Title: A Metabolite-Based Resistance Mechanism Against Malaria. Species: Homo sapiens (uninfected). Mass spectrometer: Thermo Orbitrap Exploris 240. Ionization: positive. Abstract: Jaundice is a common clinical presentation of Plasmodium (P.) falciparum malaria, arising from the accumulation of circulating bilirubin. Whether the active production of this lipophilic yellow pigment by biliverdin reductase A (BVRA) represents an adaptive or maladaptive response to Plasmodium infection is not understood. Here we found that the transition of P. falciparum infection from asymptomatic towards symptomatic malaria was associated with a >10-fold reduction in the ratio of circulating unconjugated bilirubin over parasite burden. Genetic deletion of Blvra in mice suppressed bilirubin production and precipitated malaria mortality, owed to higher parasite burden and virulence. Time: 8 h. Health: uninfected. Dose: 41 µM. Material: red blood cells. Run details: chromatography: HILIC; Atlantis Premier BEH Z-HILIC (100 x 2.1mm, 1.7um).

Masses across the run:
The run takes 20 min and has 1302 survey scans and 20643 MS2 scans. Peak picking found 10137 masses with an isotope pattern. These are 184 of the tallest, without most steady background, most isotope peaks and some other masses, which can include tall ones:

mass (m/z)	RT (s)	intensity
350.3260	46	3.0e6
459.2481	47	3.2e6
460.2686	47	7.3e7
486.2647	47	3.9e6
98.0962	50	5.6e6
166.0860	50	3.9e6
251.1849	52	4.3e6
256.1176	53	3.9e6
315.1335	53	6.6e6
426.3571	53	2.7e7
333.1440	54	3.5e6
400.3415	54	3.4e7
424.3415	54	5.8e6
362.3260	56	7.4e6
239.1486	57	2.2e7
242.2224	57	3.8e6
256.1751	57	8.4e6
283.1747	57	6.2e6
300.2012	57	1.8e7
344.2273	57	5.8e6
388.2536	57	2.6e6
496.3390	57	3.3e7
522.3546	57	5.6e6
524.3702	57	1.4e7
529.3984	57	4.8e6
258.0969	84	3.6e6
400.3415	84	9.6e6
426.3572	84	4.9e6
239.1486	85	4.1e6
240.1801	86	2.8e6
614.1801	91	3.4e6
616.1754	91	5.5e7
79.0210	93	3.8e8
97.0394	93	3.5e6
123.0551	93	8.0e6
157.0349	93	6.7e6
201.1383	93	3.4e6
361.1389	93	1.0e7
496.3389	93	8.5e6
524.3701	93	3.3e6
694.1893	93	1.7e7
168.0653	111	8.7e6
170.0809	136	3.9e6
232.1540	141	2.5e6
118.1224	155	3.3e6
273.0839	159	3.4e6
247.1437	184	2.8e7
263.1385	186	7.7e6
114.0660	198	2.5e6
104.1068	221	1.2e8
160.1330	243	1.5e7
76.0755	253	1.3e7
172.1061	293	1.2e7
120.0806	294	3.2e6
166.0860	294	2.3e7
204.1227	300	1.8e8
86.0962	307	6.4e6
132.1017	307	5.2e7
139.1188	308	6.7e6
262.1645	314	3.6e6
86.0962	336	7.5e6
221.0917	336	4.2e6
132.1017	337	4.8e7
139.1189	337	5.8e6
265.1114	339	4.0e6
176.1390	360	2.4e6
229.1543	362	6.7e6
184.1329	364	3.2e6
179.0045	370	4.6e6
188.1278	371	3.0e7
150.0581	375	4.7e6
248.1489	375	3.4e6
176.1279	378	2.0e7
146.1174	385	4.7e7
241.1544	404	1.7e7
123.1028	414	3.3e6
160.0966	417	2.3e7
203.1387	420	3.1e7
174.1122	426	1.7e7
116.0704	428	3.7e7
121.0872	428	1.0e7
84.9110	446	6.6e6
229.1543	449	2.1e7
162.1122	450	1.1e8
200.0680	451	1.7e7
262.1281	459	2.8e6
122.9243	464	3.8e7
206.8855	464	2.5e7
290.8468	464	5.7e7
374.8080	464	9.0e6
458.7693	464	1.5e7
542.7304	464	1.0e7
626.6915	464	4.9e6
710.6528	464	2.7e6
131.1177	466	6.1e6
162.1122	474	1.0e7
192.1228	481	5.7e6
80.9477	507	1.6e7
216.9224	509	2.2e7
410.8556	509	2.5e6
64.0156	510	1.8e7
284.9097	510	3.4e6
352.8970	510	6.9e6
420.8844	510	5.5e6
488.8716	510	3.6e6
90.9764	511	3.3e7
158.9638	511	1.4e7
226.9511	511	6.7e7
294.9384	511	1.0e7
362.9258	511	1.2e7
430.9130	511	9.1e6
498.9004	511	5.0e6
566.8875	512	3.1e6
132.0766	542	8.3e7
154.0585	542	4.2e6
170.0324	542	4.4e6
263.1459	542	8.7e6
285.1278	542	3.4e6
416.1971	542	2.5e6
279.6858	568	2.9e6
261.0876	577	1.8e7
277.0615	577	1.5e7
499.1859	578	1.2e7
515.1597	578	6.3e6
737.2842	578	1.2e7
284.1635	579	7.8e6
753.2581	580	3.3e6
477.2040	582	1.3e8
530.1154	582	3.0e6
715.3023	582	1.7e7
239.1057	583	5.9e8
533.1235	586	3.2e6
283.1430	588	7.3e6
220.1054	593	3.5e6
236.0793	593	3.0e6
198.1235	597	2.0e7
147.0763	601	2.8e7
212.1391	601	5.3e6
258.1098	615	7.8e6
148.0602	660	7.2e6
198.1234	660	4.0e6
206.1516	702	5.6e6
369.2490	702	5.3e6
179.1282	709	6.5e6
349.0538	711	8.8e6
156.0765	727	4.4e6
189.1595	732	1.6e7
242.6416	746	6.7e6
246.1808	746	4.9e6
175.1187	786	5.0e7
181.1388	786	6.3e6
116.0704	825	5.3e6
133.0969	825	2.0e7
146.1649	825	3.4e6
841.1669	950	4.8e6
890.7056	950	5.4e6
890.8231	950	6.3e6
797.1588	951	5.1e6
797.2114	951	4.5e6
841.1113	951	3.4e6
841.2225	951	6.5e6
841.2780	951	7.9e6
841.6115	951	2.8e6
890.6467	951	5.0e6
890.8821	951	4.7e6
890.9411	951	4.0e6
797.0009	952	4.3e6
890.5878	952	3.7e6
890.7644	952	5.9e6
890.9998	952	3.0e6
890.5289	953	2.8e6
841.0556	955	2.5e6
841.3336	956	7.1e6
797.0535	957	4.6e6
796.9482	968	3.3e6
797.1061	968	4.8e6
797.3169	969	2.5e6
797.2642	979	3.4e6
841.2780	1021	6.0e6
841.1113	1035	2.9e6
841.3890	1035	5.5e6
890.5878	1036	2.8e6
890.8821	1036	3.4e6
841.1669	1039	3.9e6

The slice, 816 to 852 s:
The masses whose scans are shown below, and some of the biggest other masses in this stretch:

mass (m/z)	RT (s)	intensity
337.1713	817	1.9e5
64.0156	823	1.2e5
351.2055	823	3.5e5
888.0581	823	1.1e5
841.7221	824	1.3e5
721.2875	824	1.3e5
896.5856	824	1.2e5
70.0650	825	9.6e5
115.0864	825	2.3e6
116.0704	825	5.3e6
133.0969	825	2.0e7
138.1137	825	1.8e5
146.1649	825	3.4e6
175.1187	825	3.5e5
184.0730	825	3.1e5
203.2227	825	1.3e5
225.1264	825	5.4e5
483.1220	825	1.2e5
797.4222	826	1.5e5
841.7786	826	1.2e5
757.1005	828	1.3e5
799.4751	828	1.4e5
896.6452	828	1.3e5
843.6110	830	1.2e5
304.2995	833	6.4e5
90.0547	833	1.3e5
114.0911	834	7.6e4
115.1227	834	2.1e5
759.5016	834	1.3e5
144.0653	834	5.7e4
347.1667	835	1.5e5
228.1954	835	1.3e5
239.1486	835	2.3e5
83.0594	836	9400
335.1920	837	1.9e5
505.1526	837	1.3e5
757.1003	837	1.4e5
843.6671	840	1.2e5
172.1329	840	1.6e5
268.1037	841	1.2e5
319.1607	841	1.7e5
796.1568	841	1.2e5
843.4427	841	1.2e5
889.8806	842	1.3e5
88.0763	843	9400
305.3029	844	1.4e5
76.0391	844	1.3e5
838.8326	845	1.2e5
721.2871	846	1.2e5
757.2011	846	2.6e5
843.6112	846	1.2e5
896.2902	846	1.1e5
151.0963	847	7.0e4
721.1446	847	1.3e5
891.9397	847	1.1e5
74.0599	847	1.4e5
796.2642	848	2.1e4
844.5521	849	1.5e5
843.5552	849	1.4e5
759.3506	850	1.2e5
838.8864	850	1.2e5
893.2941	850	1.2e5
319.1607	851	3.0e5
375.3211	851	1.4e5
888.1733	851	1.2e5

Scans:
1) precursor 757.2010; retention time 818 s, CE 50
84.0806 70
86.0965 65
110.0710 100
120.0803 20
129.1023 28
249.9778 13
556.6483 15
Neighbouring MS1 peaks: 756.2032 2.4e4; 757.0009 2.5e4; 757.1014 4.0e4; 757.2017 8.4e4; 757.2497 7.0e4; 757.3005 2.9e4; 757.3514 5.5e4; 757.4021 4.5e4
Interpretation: Small ions: 129.1023 C6H13N2O+, 120.0803 C8H10N+, 110.0710 C5H8N3+, 86.0965 C5H12N+, 84.0806 C5H10N+. Commonly read as 120.0803 (phenylalanine immonium), 110.0710 (histidine immonium), 86.0965 (leucine or isoleucine immonium), though other structures fit. No confident formula. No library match. The spectrum may be mixed.

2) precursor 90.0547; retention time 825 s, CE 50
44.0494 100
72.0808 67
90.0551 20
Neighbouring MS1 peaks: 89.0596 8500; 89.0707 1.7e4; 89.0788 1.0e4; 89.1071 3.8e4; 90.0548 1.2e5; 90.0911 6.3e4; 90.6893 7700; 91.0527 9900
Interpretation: Likely formula C3H7NO2 ([M+H]+, ion C3H8NO2+). Likely class: Carboxylic acids and derivatives.
Fragment ions:
  44.0494 C2H6N+ loss of CH2O2
  90.0551 C3H8NO2+ (precursor)
Possible structures for C3H7NO2 [M+H]+ (probability):
  Alanine, CC(N)C(=O)O (0.25)
  Sarcosine, CNCC(=O)O (0.13)
  other (0.62)

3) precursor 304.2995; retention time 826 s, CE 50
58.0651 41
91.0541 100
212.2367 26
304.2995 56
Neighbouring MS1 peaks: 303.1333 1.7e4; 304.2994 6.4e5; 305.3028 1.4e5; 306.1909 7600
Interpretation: Ion formula C21H38N+; adduct and structure open. Likely class: Benzene and substituted derivatives.
Fragment ions:
  58.0651 C3H8N+
  91.0541 C7H7+
  212.2367 C14H30N+ loss of C7H8
  304.2995 C21H38N+ (precursor)

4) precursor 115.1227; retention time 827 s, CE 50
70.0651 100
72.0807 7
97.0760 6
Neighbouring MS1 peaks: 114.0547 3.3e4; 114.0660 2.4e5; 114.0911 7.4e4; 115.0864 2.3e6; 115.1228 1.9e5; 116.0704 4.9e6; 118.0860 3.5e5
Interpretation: Likely formula C6H14N2 ([M+H]+, ion C6H15N2+).
Fragment ions:
  70.0651 C4H8N+ loss of C2H7N
  72.0807 C4H10N+ loss of C2H5N

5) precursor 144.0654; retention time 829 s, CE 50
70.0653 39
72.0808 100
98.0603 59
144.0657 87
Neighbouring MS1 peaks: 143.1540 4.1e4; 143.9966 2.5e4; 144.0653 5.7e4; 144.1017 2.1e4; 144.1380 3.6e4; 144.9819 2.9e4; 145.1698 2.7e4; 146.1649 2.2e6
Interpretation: Likely formula C6H9NO3 ([M+H]+, ion C6H10NO3+). Likely class: Carboxylic acids and derivatives.
Fragment ions:
  70.0653 C4H8N+ loss of C2H2O3
  72.0808 C4H10N+ loss of C2O3
  98.0603 C5H8NO+ loss of CH2O2
  144.0657 C6H10NO3+ (precursor)
Possible structures for C6H9NO3 [M+H]+ (probability):
  Trimethadione, CN1C(=O)OC(C)(C)C1=O (0.35)
  5,6-dimethylmorpholine-2,3-dione, CC1NC(=O)C(=O)OC1C (0.09)
  other (0.56)

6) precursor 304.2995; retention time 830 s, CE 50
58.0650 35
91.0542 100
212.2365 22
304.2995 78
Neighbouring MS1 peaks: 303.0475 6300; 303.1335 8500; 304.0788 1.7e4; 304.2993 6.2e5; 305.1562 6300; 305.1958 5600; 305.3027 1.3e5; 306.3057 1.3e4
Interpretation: Benzododecinium, CCCCCCCCCCCC[N+](C)(C)Cc1ccccc1 or a close isomer (C21H38N, [M]+). Likely class: Benzene and substituted derivatives.
Fragment ions:
  58.0650 C3H8N+
  91.0542 C7H7+
  212.2365 C14H30N+ loss of C7H8
  304.2995 C21H38N+ (precursor)

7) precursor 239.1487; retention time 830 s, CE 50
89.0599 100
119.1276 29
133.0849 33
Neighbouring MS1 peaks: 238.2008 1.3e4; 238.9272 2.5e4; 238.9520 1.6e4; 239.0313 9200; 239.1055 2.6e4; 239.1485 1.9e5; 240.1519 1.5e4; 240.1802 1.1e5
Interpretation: Ion formula C10H23O6+; adduct and structure open.
Fragment ions:
  89.0599 C4H9O2+
  133.0849 C6H13O3+
Possible structures for C10H22O6 [M+H]+ (probability):
  pentaethylene glycol, OCCOCCOCCOCCOCCO (0.48)
  other (0.52)

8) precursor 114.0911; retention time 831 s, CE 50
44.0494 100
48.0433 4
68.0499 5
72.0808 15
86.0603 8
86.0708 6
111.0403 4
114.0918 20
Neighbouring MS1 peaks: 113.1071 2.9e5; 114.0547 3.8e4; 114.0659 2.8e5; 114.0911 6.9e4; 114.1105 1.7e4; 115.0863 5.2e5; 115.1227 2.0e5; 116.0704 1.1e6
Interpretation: Ion formula C6H12NO+; adduct and structure open.
Fragment ions:
  44.0494 C2H6N+ loss of C4H6O
  68.0499 C4H6N+ loss of C2H6O
  72.0808 C4H10N+ loss of C2H2O
  86.0603 C4H8NO+ loss of C2H4
  114.0918 C6H12NO+ (precursor)

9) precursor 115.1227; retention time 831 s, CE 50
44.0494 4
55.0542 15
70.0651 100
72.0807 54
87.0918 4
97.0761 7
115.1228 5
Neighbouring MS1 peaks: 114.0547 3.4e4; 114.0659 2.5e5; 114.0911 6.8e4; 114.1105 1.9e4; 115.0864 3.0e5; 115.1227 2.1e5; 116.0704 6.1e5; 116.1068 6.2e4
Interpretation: Likely formula C6H14N2 ([M+H]+, ion C6H15N2+). Likely class: Organonitrogen compounds.
Fragment ions:
  55.0542 C4H7+ loss of C2H8N2
  70.0651 C4H8N+ loss of C2H7N
  72.0807 C4H10N+ loss of C2H5N
  115.1228 C6H15N2+ (precursor)

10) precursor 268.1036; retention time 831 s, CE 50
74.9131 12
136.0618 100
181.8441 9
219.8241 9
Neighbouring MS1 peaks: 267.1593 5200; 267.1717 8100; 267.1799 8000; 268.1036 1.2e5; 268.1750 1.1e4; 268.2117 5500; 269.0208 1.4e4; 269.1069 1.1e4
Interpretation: Ion formula C10H14N5O4+; adduct and structure open.
Fragment ions:
  136.0618 C5H6N5+
Possible structures for C10H13N5O4 [M+H]+ (probability):
  2-(hydroxymethyl)-5-(2-imino-1H-purin-9-yl)oxolane-3,4-diol, N=c1nc2c(c[nH]1)ncn2C1OC(CO)C(O)C1O (0.17)
  Adenosine, Nc1ncnc2c1ncn2C1OC(CO)C(O)C1O (0.06)
  2-(6-aminopurin-9-yl)oxane-3,4,5-triol, Nc1ncnc2c1ncn2C1OCC(O)C(O)C1O (0.05)
  other (0.72)

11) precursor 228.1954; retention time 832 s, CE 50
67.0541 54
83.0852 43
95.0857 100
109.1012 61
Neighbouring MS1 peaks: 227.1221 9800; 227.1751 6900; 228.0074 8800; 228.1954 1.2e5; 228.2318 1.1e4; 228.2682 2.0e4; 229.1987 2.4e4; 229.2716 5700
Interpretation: Ion formula C13H26NO2+; adduct and structure open.
Fragment ions:
  67.0541 C5H7+
  83.0852 C6H11+
  95.0857 C7H11+
  109.1012 C8H13+

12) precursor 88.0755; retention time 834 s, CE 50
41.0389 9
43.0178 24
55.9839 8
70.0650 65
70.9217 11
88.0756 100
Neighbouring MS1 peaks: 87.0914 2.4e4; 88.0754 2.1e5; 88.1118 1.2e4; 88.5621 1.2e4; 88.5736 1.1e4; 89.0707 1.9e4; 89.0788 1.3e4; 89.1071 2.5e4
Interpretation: Ion formula C4H10NO+; adduct and structure open.
Fragment ions:
  41.0389 C3H5+ loss of CH5NO
  43.0178 C2H3O+ loss of C2H7N
  70.0650 C4H8N+ loss of H2O
  88.0756 C4H10NO+ (precursor)

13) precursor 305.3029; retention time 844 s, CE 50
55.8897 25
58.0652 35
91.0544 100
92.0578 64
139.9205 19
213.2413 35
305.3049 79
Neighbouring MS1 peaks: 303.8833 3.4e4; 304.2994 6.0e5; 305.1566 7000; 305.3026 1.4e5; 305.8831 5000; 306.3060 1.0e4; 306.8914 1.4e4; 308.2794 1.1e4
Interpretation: Ion formula C21H38N+; adduct and structure open. What was isolated is the M+1 isotope of that ion.

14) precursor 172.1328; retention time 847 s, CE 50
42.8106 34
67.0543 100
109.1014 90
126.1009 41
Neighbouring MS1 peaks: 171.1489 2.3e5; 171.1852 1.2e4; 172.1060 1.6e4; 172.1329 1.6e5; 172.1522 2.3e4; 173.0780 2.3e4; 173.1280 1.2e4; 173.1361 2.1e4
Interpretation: Ion formula C9H18NO2+; adduct and structure open. Likely class: Carboxylic acids and derivatives.
Fragment ions:
  67.0543 C5H7+
  109.1014 C8H13+ loss of CH5NO2

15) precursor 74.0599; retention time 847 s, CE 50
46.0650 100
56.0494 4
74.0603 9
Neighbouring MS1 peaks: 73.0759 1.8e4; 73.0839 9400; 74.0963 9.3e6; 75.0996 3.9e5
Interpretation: Tentatively Dimethylformamide, CN(C)C=O (C3H7NO, [M+H]+). The spectrum may be mixed.
Fragment ions:
  46.0650 C2H8N+ loss of CO
  56.0494 C3H6N+ loss of H2O
  74.0603 C3H8NO+ (precursor)
Possible structures for C3H7NO [M+H]+ (probability):
  Dimethylformamide, CN(C)C=O (0.53)
  N-Methylacetamide, CNC(C)=O (0.13)
  Aminoacetone, CC(=O)CN (0.04)
  Propanamide, CCC(N)=O (0.03)
  other (0.27)

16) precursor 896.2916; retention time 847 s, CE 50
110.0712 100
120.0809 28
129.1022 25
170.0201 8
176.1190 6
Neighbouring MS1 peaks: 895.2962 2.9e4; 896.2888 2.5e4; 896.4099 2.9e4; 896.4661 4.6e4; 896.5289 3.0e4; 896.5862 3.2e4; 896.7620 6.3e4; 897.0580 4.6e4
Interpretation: Small ions: 129.1022 C6H13N2O+, 120.0809 C8H10N+, 110.0712 C5H8N3+. Commonly read as 120.0809 (phenylalanine immonium), 110.0712 (histidine immonium), though other structures fit. No confident formula. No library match. The spectrum may be mixed.

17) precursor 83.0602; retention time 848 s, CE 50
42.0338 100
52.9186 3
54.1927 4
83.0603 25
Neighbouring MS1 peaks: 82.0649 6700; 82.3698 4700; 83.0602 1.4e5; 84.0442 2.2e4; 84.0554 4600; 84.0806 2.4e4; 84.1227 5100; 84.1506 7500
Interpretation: Ion formula C4H7N2+; adduct and structure open. A better scan would help confirm this.
Fragment ions:
  42.0338 C2H4N+ loss of C2H3N
  83.0603 C4H7N2+ (precursor)

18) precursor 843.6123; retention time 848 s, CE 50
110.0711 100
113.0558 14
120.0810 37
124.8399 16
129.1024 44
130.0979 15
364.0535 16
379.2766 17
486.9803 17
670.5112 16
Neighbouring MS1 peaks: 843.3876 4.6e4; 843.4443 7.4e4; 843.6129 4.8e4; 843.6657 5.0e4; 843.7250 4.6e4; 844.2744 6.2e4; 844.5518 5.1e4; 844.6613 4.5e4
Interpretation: Small ions: 130.0979 C5H12N3O+, 129.1024 C6H13N2O+, 120.0810 C8H10N+, 110.0711 C5H8N3+. Commonly read as 120.0810 (phenylalanine immonium), 110.0711 (histidine immonium), though other structures fit. No confident formula. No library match. The spectrum may be mixed.

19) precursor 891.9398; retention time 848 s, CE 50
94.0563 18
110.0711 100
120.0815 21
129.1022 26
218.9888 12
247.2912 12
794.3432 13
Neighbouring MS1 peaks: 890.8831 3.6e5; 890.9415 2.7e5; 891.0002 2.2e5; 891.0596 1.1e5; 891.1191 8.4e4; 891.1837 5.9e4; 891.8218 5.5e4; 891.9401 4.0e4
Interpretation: Small ions: 129.1022 C6H13N2O+, 110.0711 C5H8N3+. Commonly read as 110.0711 (histidine immonium), though other structures fit. No confident formula. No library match. The spectrum may be mixed.

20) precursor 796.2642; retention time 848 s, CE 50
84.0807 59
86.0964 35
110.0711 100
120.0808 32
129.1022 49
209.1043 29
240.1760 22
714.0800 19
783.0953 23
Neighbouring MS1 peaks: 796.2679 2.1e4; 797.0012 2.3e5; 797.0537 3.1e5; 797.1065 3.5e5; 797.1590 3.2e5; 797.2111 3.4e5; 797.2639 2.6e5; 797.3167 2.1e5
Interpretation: Small ions: 129.1022 C6H13N2O+, 120.0808 C8H10N+, 110.0711 C5H8N3+, 86.0964 C5H12N+, 84.0807 C5H10N+. Commonly read as 120.0808 (phenylalanine immonium), 110.0711 (histidine immonium), 86.0964 (leucine or isoleucine immonium), though other structures fit. No confident formula. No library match. The spectrum may be mixed.

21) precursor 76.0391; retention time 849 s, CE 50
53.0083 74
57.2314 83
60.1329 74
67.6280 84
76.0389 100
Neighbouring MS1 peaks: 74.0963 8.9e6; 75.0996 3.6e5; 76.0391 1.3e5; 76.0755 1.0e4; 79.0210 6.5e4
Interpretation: Best ion formula, uncertain: C2H6NO2+. A better scan would help confirm this. Some main peaks are unassigned, so the spectrum may be mixed.

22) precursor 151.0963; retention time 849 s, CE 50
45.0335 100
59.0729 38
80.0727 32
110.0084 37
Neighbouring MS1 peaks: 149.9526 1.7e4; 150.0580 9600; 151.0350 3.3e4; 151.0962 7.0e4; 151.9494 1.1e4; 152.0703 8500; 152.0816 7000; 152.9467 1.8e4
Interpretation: Likely formula C6H14O4 ([M+H]+, ion C6H15O4+). Some main peaks are unassigned, so the spectrum may be mixed.

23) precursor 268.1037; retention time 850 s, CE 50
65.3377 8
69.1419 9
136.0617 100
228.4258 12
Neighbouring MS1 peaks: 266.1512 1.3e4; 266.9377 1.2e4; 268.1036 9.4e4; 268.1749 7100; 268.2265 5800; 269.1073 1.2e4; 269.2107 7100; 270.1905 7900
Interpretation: [M+H]+ of C10H13N5O4; a weak lead is Adenosine, Nc1ncnc2c1ncn2C1OC(CO)C(O)C1O or something close to it. A better scan would help confirm this.
Fragment ions:
  136.0617 C5H6N5+
Possible structures for C10H13N5O4 [M+H]+ (probability):
  Adenosine, Nc1ncnc2c1ncn2C1OC(CO)C(O)C1O (0.27)
  2-(6-aminopurin-9-yl)oxane-3,4,5-triol, Nc1ncnc2c1ncn2C1OCC(O)C(O)C1O (0.07)
  other (0.66)

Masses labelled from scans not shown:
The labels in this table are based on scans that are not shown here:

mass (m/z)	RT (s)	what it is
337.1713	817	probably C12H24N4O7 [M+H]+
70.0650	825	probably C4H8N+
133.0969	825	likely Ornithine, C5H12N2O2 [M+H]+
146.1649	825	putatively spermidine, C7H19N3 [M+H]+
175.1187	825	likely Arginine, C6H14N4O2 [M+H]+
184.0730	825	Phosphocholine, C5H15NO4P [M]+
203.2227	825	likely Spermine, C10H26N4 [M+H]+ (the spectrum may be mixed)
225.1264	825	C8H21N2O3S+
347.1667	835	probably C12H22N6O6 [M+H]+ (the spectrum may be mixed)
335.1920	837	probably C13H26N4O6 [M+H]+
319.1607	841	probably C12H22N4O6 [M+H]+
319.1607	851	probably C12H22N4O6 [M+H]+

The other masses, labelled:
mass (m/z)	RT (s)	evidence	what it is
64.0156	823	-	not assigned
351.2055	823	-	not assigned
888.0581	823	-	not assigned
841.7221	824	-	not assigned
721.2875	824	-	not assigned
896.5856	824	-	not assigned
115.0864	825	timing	probably [M+H-H2O]+ of the molecule that gives 133.0969 (likely Ornithine)
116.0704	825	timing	probably [M+H-NH3]+ of the molecule that gives 133.0969 (likely Ornithine)
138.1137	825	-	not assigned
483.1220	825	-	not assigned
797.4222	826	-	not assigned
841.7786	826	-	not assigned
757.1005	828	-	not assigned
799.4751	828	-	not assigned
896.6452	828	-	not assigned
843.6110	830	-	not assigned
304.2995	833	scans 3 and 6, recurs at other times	Benzododecinium or an isomer, C21H38N [M]+, usually a lab contaminant (perhaps background, or a peak's tail)
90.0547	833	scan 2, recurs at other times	probably C3H7NO2 [M+H]+ (perhaps background, or a peak's tail)
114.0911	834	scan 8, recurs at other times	C6H12NO+ (perhaps background, or a peak's tail)
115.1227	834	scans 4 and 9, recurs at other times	probably C6H14N2 [M+H]+ (perhaps background, or a peak's tail)
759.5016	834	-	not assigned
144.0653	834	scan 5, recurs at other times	probably C6H9NO3 [M+H]+ (perhaps background, or a peak's tail)
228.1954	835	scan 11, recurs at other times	C13H26NO2+ (perhaps background, or a peak's tail)
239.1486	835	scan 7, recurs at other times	C10H23O6+ (perhaps background, or a peak's tail)
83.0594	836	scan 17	probably C4H7N2+
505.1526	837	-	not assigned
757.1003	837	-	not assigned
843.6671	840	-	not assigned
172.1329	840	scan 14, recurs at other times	C9H18NO2+ (perhaps background, or a peak's tail)
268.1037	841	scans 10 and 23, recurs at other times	tentatively Adenosine or an isomer, C10H13N5O4 [M+H]+ (perhaps background, or a peak's tail)
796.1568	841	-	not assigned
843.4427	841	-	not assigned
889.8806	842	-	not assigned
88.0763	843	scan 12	C4H10NO+
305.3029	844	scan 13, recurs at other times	perhaps an isotope peak of C21H38N+ (perhaps background, or a peak's tail)
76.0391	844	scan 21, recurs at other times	tentatively C2H6NO2+ (the spectrum may be mixed) (perhaps background, or a peak's tail)
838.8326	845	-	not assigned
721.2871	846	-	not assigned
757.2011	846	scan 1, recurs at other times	not assigned (perhaps background, or a peak's tail)
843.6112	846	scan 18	not assigned
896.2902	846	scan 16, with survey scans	probably an isotope peak of 894.2899
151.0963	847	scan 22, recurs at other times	probably C6H14O4 [M+H]+ (the spectrum may be mixed) (perhaps background, or a peak's tail)
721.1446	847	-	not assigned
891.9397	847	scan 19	not assigned
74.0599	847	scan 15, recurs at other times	tentatively Dimethylformamide, C3H7NO [M+H]+ (the spectrum may be mixed), usually a lab contaminant (perhaps background, or a peak's tail)
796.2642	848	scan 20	not assigned
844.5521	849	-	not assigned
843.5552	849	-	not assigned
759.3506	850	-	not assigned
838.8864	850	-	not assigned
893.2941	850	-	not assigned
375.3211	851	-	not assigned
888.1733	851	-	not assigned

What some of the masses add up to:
- At 825 s, 3 masses probably come from one molecule, likely Ornithine (C5H12N2O2): 133.0969 [M+H]+, 115.0864 [M+H-H2O]+ and 116.0704 [M+H-NH3]+.